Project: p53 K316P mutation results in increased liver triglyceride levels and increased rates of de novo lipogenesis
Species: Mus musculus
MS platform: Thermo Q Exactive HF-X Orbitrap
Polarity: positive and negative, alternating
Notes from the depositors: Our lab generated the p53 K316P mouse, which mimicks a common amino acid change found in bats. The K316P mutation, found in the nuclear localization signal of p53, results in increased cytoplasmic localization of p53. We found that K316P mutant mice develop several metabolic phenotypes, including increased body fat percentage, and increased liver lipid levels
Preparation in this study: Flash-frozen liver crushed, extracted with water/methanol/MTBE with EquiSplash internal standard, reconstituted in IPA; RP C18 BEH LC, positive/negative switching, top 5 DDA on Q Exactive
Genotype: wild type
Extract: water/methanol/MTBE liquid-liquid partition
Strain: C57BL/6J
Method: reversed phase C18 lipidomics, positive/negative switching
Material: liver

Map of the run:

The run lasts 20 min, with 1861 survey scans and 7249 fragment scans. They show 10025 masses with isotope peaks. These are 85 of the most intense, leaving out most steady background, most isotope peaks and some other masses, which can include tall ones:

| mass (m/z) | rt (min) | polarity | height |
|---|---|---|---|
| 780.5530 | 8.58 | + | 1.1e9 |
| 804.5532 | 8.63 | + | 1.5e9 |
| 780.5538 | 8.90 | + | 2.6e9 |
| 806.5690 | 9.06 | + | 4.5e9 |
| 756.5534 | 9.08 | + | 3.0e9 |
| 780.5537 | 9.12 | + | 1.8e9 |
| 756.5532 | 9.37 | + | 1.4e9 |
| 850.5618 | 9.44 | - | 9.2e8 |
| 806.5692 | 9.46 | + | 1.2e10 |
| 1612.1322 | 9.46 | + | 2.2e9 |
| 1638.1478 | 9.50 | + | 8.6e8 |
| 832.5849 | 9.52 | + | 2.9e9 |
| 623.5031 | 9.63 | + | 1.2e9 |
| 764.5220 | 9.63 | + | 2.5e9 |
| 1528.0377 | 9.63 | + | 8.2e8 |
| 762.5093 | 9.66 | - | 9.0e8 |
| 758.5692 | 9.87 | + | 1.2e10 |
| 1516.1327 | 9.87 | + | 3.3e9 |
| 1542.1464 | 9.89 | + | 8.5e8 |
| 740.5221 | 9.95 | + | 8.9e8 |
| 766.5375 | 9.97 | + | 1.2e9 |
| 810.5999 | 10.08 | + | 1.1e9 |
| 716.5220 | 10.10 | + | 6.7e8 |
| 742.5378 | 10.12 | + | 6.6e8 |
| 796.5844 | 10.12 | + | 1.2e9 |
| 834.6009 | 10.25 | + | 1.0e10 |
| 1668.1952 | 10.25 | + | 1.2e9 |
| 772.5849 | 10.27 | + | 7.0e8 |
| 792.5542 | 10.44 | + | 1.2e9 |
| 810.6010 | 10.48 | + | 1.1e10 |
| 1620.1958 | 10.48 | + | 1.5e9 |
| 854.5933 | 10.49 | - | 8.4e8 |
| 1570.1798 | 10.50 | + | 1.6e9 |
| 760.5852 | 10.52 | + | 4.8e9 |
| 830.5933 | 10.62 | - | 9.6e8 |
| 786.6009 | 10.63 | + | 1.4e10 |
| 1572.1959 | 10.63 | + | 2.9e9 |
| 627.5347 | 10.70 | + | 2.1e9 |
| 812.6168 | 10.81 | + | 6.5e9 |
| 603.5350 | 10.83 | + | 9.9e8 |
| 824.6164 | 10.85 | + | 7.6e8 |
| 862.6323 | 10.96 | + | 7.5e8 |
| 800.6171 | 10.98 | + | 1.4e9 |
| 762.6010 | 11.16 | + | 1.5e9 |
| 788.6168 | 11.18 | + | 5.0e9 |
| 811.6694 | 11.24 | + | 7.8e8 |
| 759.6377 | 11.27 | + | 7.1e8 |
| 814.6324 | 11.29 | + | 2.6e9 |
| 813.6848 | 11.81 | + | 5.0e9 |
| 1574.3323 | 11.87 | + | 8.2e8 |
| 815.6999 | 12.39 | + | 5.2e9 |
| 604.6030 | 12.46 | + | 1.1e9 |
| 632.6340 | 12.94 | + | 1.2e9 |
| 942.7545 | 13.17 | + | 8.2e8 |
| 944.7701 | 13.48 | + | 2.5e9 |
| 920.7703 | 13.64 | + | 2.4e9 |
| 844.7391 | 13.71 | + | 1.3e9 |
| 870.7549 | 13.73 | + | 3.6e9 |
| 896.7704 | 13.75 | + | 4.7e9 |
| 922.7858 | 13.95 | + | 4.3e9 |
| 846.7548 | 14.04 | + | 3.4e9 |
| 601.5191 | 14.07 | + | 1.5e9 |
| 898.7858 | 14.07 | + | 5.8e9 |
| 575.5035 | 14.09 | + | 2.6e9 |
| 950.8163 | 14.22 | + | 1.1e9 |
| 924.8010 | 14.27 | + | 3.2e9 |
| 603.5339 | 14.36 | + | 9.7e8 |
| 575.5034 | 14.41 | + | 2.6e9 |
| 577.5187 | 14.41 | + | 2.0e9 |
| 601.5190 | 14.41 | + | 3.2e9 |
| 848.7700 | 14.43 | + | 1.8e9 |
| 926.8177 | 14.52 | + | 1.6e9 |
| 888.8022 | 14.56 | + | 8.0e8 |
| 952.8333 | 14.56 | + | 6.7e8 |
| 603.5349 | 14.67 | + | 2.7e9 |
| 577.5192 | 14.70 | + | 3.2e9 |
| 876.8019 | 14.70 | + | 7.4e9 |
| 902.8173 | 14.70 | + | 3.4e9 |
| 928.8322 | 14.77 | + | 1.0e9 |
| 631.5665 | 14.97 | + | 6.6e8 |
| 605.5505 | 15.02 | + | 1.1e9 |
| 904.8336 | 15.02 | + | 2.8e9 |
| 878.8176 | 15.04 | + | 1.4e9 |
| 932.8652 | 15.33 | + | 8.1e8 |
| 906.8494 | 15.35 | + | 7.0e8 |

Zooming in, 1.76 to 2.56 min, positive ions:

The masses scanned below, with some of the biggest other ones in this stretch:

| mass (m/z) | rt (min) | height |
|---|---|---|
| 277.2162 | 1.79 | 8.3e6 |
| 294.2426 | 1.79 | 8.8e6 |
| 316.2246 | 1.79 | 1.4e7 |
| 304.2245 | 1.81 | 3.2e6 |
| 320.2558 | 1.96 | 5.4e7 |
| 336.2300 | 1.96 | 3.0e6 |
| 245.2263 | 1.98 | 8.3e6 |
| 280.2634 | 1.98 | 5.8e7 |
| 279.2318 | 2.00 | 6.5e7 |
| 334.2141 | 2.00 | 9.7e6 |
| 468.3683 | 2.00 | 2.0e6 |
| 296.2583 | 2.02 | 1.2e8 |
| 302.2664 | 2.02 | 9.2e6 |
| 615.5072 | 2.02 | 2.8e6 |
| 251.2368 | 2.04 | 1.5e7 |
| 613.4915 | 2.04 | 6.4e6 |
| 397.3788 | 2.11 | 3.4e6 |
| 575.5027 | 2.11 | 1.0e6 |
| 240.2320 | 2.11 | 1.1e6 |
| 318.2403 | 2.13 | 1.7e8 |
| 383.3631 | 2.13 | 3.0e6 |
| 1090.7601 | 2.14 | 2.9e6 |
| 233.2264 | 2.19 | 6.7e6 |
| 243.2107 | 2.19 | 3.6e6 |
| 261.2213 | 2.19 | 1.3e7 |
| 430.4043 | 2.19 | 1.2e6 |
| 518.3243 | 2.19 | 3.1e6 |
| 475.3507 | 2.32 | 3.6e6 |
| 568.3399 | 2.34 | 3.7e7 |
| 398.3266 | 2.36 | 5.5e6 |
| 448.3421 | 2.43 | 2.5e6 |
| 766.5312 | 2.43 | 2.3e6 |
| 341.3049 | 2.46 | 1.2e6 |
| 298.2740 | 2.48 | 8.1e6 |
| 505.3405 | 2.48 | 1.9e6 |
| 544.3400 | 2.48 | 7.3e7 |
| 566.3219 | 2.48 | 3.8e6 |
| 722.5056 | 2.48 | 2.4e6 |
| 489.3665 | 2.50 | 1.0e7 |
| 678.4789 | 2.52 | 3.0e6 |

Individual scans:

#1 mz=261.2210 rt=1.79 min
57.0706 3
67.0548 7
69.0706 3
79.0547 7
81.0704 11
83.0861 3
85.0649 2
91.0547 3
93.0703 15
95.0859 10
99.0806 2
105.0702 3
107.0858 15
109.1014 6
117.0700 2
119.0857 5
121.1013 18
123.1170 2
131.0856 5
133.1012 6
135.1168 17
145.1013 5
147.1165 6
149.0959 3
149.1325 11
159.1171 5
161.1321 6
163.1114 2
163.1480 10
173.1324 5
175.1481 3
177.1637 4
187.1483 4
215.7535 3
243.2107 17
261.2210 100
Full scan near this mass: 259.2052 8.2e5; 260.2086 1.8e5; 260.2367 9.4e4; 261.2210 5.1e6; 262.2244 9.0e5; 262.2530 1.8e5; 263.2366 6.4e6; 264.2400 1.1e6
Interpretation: Composition C18H29O+; not identified further. Estimated probability 1.00.
Annotated peaks:
- 57.0706 = C4H9+
- 67.0548 = C5H7+
- 69.0706 = C5H9+
- 79.0547 = C6H7+
- 81.0704 = C6H9+
- 83.0861 = C6H11+
- 85.0649 = C5H9O+
- 91.0547 = C7H7+
- 93.0703 = C7H9+
- 95.0859 = C7H11+
- 99.0806 = C6H11O+
- 105.0702 = C8H9+
- 107.0858 = C8H11+
- 109.1014 = C8H13+
- 117.0700 = C9H9+
- 119.0857 = C9H11+
- 121.1013 = C9H13+
- 123.1170 = C9H15+
- 131.0856 = C10H11+
- 133.1012 = C10H13+
- 135.1168 = C10H15+
- 145.1013 = C11H13+
- 147.1165 = C11H15+
- 149.0959 = C10H13O+
- 149.1325 = C11H17+
- 159.1171 = C12H15+
- 161.1321 = C12H17+
- 163.1114 = C11H15O+ loss of C7H14
- 163.1480 = C12H19+ loss of C6H10O
- 173.1324 = C13H17+ loss of C5H12O
- 175.1481 = C13H19+ loss of C5H10O
- 177.1637 = C13H21+ loss of C5H8O
- 187.1483 = C14H19+ loss of C4H10O
- 243.2107 = C18H27+ loss of H2O
- 261.2210 = precursor

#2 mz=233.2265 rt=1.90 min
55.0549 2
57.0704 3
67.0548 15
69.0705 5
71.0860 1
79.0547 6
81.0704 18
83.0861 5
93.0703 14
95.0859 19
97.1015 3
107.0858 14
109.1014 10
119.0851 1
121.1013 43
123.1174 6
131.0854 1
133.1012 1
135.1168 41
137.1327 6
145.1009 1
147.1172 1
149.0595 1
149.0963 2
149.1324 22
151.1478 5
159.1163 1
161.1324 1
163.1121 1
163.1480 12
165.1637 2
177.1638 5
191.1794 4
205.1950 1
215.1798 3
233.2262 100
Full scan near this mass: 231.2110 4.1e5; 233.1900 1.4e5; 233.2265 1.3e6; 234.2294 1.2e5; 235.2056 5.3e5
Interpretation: Composition C17H29+; not identified further. Estimated probability 1.00.
Annotated peaks:
- 55.0549 = C4H7+
- 57.0704 = C4H9+
- 67.0548 = C5H7+
- 69.0705 = C5H9+
- 79.0547 = C6H7+
- 81.0704 = C6H9+
- 83.0861 = C6H11+
- 93.0703 = C7H9+
- 95.0859 = C7H11+
- 97.1015 = C7H13+
- 107.0858 = C8H11+
- 109.1014 = C8H13+
- 121.1013 = C9H13+
- 123.1174 = C9H15+
- 135.1168 = C10H15+ loss of C7H14
- 137.1327 = C10H17+ loss of C7H12
- 149.1324 = C11H17+ loss of C6H12
- 151.1478 = C11H19+ loss of C6H10
- 163.1480 = C12H19+ loss of C5H10
- 165.1637 = C12H21+ loss of C5H8
- 177.1638 = C13H21+ loss of C4H8
- 191.1794 = C14H23+ loss of C3H6
- 233.2262 = precursor

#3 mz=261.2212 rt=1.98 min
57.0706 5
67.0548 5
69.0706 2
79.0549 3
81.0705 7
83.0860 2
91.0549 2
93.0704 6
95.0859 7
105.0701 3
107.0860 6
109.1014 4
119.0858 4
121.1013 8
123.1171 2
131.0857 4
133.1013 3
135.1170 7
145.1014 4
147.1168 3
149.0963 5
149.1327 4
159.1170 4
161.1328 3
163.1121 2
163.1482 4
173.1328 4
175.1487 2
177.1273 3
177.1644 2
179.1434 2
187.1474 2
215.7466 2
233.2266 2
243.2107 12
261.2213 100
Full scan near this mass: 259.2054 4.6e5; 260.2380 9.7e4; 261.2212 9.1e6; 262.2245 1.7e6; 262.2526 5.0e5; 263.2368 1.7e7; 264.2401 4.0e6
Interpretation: Composition C18H29O+; not identified further. Estimated probability 1.00.
Annotated peaks:
- 57.0706 = C4H9+
- 67.0548 = C5H7+
- 69.0706 = C5H9+
- 79.0549 = C6H7+
- 81.0705 = C6H9+
- 83.0860 = C6H11+
- 91.0549 = C7H7+
- 93.0704 = C7H9+
- 95.0859 = C7H11+
- 105.0701 = C8H9+
- 107.0860 = C8H11+
- 109.1014 = C8H13+
- 119.0858 = C9H11+
- 121.1013 = C9H13+
- 123.1171 = C9H15+
- 131.0857 = C10H11+
- 133.1013 = C10H13+
- 135.1170 = C10H15+
- 145.1014 = C11H13+
- 147.1168 = C11H15+
- 149.0963 = C10H13O+
- 149.1327 = C11H17+
- 159.1170 = C12H15+
- 161.1328 = C12H17+
- 163.1121 = C11H15O+ loss of C7H14
- 163.1482 = C12H19+ loss of C6H10O
- 173.1328 = C13H17+ loss of C5H12O
- 175.1487 = C13H19+ loss of C5H10O
- 177.1273 = C12H17O+ loss of C6H12
- 177.1644 = C13H21+ loss of C5H8O
- 179.1434 = C12H19O+ loss of C6H10
- 233.2266 = C17H29+ loss of CO
- 243.2107 = C18H27+ loss of H2O
- 261.2213 = precursor

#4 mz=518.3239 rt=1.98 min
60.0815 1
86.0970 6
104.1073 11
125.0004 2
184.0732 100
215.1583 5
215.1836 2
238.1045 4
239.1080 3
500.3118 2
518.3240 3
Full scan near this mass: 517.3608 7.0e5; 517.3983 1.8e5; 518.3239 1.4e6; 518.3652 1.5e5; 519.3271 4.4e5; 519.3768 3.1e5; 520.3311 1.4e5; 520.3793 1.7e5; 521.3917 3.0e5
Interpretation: Fragments are those of a lysophosphatidylcholine. Mass fits LPC 18:3, C26H48NO7P, as [M+H]+. Double-bond position and branching are not determined.
Annotated peaks:
- 86.0970 = C5H12N+
- 104.1073 = C5H14NO+
- 184.0732 = C5H15NO4P+
- 518.3240 = precursor

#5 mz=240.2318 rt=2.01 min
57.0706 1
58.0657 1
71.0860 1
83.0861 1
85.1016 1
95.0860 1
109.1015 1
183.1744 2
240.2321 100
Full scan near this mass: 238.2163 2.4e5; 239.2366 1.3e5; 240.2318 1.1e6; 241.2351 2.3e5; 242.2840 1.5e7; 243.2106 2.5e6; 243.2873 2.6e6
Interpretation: Composition C15H30NO+; not identified further. Estimated probability 1.00.
Annotated peaks:
- 57.0706 = C4H9+
- 58.0657 = C3H8N+
- 71.0860 = C5H11+
- 83.0861 = C6H11+
- 85.1016 = C6H13+
- 95.0860 = C7H11+
- 109.1015 = C8H13+
- 183.1744 = C12H23O+ loss of C3H7N
- 240.2321 = precursor

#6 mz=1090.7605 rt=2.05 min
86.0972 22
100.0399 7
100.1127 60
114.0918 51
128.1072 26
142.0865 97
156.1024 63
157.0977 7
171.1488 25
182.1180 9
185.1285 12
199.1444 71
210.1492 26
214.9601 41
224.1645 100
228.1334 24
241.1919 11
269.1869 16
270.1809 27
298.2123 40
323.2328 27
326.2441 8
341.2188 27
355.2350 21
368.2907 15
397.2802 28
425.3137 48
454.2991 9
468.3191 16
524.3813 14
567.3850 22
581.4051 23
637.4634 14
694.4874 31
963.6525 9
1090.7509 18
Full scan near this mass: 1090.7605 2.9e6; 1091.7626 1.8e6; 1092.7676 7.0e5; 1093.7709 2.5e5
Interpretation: C55H100N11O11+; most likely C55H99N11O11 as [M+H]+. No structure assigned. Estimated probability 0.78.
Annotated peaks:
- 86.0972 = C5H12N+
- 100.0399 = C4H6NO2+
- 100.1127 = C6H14N+
- 114.0918 = C6H12NO+
- 128.1072 = C7H14NO+
- 142.0865 = C7H12NO2+
- 156.1024 = C8H14NO2+
- 157.0977 = C7H13N2O2+
- 182.1180 = C10H16NO2+
- 185.1285 = C9H17N2O2+
- 199.1444 = C10H19N2O2+
- 210.1492 = C12H20NO2+
- 224.1645 = C13H22NO2+
- 241.1919 = C13H25N2O2+
- 269.1869 = C14H25N2O3+
- 326.2441 = C17H32N3O3+
- 1090.7509 = precursor
Ranked candidates for C55H99N11O11 [M+H]+:
- 0.17 CCC1NC(=O)CN(C)C(=O)C(C(C)C)N(C)C(=O)C(CC(C)C)N(C)C(=O)C(CC(C)C)N(C)C(=O)C(C)NC(=O)C(C)NC(=O)C(CC(C)C)N(C)C(=O)C(C(C)C)NC(=O)C(CC(C)C)N(C)C(=O)CN(C)C1=O
- 0.83 not listed

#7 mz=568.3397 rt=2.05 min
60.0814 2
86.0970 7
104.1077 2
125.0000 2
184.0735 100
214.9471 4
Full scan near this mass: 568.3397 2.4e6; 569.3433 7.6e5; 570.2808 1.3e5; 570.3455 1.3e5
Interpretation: lysophosphatidylcholine; LPC 22:6; C30H50NO7P; [M+H]+. The chain is known only by its carbons and double bonds.
Annotated peaks:
- 86.0970 = C5H12N+
- 184.0735 = C5H15NO4P+

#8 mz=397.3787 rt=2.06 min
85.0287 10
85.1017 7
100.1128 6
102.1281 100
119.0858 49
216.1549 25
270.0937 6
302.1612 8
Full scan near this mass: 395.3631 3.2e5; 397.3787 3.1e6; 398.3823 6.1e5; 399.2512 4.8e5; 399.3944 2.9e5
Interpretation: Composition C24H49N2O2+; not identified further. Estimated probability 0.93.
Annotated peaks:
- 85.0287 = C4H5O2+
- 85.1017 = C6H13+
- 100.1128 = C6H14N+
- 102.1281 = C6H16N+
- 119.0858 = C9H11+

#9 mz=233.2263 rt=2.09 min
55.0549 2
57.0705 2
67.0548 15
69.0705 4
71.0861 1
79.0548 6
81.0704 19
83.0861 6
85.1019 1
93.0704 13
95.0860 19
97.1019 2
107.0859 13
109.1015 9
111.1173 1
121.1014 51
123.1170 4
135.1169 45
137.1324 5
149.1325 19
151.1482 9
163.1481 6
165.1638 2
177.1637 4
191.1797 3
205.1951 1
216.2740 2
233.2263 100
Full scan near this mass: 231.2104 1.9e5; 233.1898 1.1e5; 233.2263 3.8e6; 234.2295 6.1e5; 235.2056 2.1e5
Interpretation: Elutes with scan 3, which has this ion among its fragments, so it may be a piece formed before the scan. From this scan alone: Composition C17H29+; not identified further. Estimated probability 1.00.
Annotated peaks:
- 55.0549 = C4H7+
- 57.0705 = C4H9+
- 67.0548 = C5H7+
- 69.0705 = C5H9+
- 79.0548 = C6H7+
- 81.0704 = C6H9+
- 83.0861 = C6H11+
- 93.0704 = C7H9+
- 95.0860 = C7H11+
- 97.1019 = C7H13+
- 107.0859 = C8H11+
- 109.1015 = C8H13+
- 121.1014 = C9H13+
- 123.1170 = C9H15+
- 135.1169 = C10H15+ loss of C7H14
- 137.1324 = C10H17+ loss of C7H12
- 149.1325 = C11H17+ loss of C6H12
- 151.1482 = C11H19+ loss of C6H10
- 163.1481 = C12H19+ loss of C5H10
- 177.1637 = C13H21+ loss of C4H8
- 191.1797 = C14H23+ loss of C3H6
- 233.2263 = precursor

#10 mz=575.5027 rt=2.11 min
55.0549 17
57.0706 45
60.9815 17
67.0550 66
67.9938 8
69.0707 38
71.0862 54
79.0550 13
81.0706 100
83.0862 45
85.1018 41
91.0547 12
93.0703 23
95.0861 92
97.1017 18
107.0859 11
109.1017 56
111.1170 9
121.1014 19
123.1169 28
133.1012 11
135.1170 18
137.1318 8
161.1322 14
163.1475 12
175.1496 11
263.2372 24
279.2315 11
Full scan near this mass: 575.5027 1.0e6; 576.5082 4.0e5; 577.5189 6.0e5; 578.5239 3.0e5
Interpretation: Level 4: C37H67O4+.
Annotated peaks:
- 55.0549 = C4H7+
- 57.0706 = C4H9+
- 67.0550 = C5H7+
- 69.0707 = C5H9+
- 71.0862 = C5H11+
- 79.0550 = C6H7+
- 81.0706 = C6H9+
- 83.0862 = C6H11+
- 85.1018 = C6H13+
- 91.0547 = C7H7+
- 93.0703 = C7H9+
- 95.0861 = C7H11+
- 97.1017 = C7H13+
- 107.0859 = C8H11+
- 109.1017 = C8H13+
- 111.1170 = C8H15+
- 121.1014 = C9H13+
- 123.1169 = C9H15+
- 133.1012 = C10H13+
- 135.1170 = C10H15+
- 161.1322 = C12H17+
- 175.1496 = C13H19+
- 263.2372 = C18H31O+

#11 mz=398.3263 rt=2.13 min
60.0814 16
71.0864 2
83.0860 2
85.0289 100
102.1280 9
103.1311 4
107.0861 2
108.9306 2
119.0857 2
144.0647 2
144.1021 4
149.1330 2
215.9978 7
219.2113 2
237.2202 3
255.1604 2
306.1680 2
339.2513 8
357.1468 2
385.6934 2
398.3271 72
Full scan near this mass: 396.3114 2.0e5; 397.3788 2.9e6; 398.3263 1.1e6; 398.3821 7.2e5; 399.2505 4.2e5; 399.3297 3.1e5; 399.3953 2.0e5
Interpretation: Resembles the [M]+ spectrum of CAR 14:0 (m/z 372.3108); the precursor differs by +C2H2. That gives C23H44NO4+. Reads as C2H2 more (two carbons and a double bond). Treat the relationship as a lead only.
Annotated peaks:
- 60.0814 = C3H10N+
- 71.0864 = C5H11+
- 83.0860 = C6H11+
- 85.0289 = C4H5O2+
- 107.0861 = C8H11+
- 144.1021 = C7H14NO2+
- 149.1330 = C11H17+
- 398.3271 = precursor

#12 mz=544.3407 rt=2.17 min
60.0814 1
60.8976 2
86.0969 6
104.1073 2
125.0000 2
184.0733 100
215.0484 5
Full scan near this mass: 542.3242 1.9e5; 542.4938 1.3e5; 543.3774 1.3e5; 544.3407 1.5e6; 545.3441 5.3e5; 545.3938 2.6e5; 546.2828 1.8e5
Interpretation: Lipid: LPC 20:4 (C28H50NO7P, [M+H]+).
Annotated peaks:
- 86.0969 = C5H12N+
- 184.0733 = C5H15NO4P+
- 215.0484 = C9H12O4P+

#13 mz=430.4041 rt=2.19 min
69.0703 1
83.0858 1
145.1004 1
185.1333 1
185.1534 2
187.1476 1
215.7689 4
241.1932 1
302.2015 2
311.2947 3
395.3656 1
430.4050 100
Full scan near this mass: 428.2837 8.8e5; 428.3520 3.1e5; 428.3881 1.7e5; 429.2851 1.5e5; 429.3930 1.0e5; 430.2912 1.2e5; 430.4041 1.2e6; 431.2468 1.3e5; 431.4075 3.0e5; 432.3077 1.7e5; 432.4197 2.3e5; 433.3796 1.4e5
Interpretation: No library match. Formula: undetermined. Low-mass fragments fit 83.0858 C6H11+, 69.0703 C5H9+.

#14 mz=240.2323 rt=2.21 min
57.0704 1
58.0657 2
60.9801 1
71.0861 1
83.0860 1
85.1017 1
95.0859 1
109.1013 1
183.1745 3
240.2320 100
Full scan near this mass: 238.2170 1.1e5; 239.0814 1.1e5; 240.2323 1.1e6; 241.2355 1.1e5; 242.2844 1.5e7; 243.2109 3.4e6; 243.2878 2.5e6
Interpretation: Composition C15H30NO+; not identified further. Estimated probability 1.00.
Annotated peaks:
- 57.0704 = C4H9+
- 58.0657 = C3H8N+
- 71.0861 = C5H11+
- 83.0860 = C6H11+
- 85.1017 = C6H13+
- 95.0859 = C7H11+
- 109.1013 = C8H13+
- 183.1745 = C12H23O+ loss of C3H7N
- 240.2320 = precursor

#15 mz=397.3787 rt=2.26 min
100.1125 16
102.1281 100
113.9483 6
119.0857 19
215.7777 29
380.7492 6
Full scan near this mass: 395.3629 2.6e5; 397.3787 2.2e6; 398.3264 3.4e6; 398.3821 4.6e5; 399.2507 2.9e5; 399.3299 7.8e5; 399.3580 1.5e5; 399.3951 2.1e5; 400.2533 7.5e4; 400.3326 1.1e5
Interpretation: Composition C24H49N2O2+; not identified further. Estimated probability 0.93.
Annotated peaks:
- 100.1125 = C6H14N+
- 102.1281 = C6H16N+
- 119.0857 = C9H11+

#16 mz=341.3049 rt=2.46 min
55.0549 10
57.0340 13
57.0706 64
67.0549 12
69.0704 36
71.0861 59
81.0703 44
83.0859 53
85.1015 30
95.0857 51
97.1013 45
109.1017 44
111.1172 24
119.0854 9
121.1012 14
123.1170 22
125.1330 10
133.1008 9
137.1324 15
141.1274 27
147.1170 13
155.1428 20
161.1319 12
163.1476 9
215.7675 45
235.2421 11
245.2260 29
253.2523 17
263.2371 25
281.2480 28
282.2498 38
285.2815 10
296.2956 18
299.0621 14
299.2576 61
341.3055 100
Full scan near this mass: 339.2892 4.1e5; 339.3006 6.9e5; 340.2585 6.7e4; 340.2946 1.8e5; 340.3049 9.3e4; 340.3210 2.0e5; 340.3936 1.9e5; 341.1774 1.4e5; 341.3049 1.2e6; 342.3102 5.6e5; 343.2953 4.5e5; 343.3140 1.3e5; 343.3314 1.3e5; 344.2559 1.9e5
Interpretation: C21H41O3+; most likely C21H40O3 as [M+H]+. No structure assigned. Estimated probability 0.88.
Annotated peaks:
- 55.0549 = C4H7+
- 57.0340 = C3H5O+
- 57.0706 = C4H9+
- 67.0549 = C5H7+
- 69.0704 = C5H9+
- 71.0861 = C5H11+
- 81.0703 = C6H9+
- 83.0859 = C6H11+
- 85.1015 = C6H13+
- 95.0857 = C7H11+
- 97.1013 = C7H13+
- 109.1017 = C8H13+
- 111.1172 = C8H15+
- 119.0854 = C9H11+
- 121.1012 = C9H13+
- 123.1170 = C9H15+
- 125.1330 = C9H17+
- 133.1008 = C10H13+
- 137.1324 = C10H17+
- 141.1274 = C9H17O+
- 147.1170 = C11H15+
- 155.1428 = C10H19O+
- 235.2421 = C17H31+
- 263.2371 = C18H31O+
- 281.2480 = C18H33O2+ loss of C3H8O
- 341.3055 = precursor

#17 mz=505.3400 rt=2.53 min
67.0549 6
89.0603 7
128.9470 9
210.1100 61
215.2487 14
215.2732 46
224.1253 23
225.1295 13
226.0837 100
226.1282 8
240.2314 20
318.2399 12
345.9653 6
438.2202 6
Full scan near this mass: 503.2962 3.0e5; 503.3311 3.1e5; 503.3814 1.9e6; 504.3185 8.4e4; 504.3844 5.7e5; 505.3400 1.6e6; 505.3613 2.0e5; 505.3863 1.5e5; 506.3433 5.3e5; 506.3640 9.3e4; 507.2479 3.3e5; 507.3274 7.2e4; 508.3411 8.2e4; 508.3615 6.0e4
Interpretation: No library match. Formula: undetermined. Low-mass fragments fit 89.0603 C4H9O2+, 67.0549 C5H7+.

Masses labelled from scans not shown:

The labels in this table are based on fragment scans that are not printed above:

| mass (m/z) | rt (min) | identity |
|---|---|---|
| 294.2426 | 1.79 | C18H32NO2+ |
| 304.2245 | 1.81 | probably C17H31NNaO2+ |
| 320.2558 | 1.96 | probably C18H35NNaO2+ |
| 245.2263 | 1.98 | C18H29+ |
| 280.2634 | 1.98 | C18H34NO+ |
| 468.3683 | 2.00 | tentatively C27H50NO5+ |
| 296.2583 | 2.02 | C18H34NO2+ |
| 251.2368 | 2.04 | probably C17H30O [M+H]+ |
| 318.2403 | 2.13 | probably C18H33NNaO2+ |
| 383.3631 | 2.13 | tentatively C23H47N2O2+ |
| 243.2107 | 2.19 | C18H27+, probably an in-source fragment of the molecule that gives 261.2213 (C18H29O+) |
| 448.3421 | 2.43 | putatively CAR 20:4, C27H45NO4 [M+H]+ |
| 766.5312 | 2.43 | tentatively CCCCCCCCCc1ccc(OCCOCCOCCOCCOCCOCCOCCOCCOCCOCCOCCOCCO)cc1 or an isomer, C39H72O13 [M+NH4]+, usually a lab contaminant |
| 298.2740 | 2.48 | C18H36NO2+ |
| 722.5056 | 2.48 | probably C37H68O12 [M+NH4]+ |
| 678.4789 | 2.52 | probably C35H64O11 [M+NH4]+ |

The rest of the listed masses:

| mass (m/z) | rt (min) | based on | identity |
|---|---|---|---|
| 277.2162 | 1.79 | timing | probably [M+H-NH3]+ of the molecule that gives 294.2426 (C18H31NO2) |
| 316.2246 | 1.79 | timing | probably [M+Na]+ of the molecule that gives 294.2426 (C18H31NO2) |
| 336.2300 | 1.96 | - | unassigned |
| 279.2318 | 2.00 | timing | probably [M+H-NH3]+ of the molecule that gives 296.2583 (C18H33NO2) |
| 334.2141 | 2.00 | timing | probably [M+K]+ of the molecule that gives 296.2583 (C18H33NO2) |
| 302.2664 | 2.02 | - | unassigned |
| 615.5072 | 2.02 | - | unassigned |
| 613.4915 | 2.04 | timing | probably [2M+Na]+ of the molecule that gives 296.2583 (C18H33NO2) |
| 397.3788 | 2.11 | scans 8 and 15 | C24H49N2O2+ |
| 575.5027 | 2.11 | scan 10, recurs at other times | C37H67O4+ (perhaps background, or a peak's tail) |
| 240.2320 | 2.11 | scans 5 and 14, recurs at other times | C15H30NO+ (perhaps background, or a peak's tail) |
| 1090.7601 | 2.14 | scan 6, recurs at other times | probably C55H99N11O11 [M+H]+ (perhaps background, or a peak's tail) |
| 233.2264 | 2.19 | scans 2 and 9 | C17H29+ |
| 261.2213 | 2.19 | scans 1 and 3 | C18H29O+ |
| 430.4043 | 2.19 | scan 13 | unassigned |
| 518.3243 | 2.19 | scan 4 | LPC 18:3, C26H48NO7P [M+H]+ |
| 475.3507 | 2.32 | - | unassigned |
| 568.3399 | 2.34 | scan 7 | LPC 22:6, C30H50NO7P [M+H]+ |
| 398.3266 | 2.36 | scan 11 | C23H44NO4+ |
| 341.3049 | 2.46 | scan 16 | probably C21H40O3 [M+H]+ |
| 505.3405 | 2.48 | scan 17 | unassigned |
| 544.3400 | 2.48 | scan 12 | LPC 20:4, C28H50NO7P [M+H]+ |
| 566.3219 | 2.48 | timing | probably [M+Na]+ of the molecule that gives 544.3400 (LPC 20:4) |
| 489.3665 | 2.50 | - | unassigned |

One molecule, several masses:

- At 1.79 min, 3 masses probably come from one molecule, C18H31NO2: 294.2426 [M+H]+, 316.2246 [M+Na]+ and 277.2162 [M+H-NH3]+.
- At 2.02 min, 4 masses probably come from one molecule, C18H33NO2: 296.2583 [M+H]+, 334.2141 [M+K]+, 613.4915 [2M+Na]+ and 279.2318 [M+H-NH3]+.
- At 2.48 min, 2 masses probably come from one molecule, LPC 20:4 (C28H50NO7P): 544.3400 [M+H]+ and 566.3219 [M+Na]+.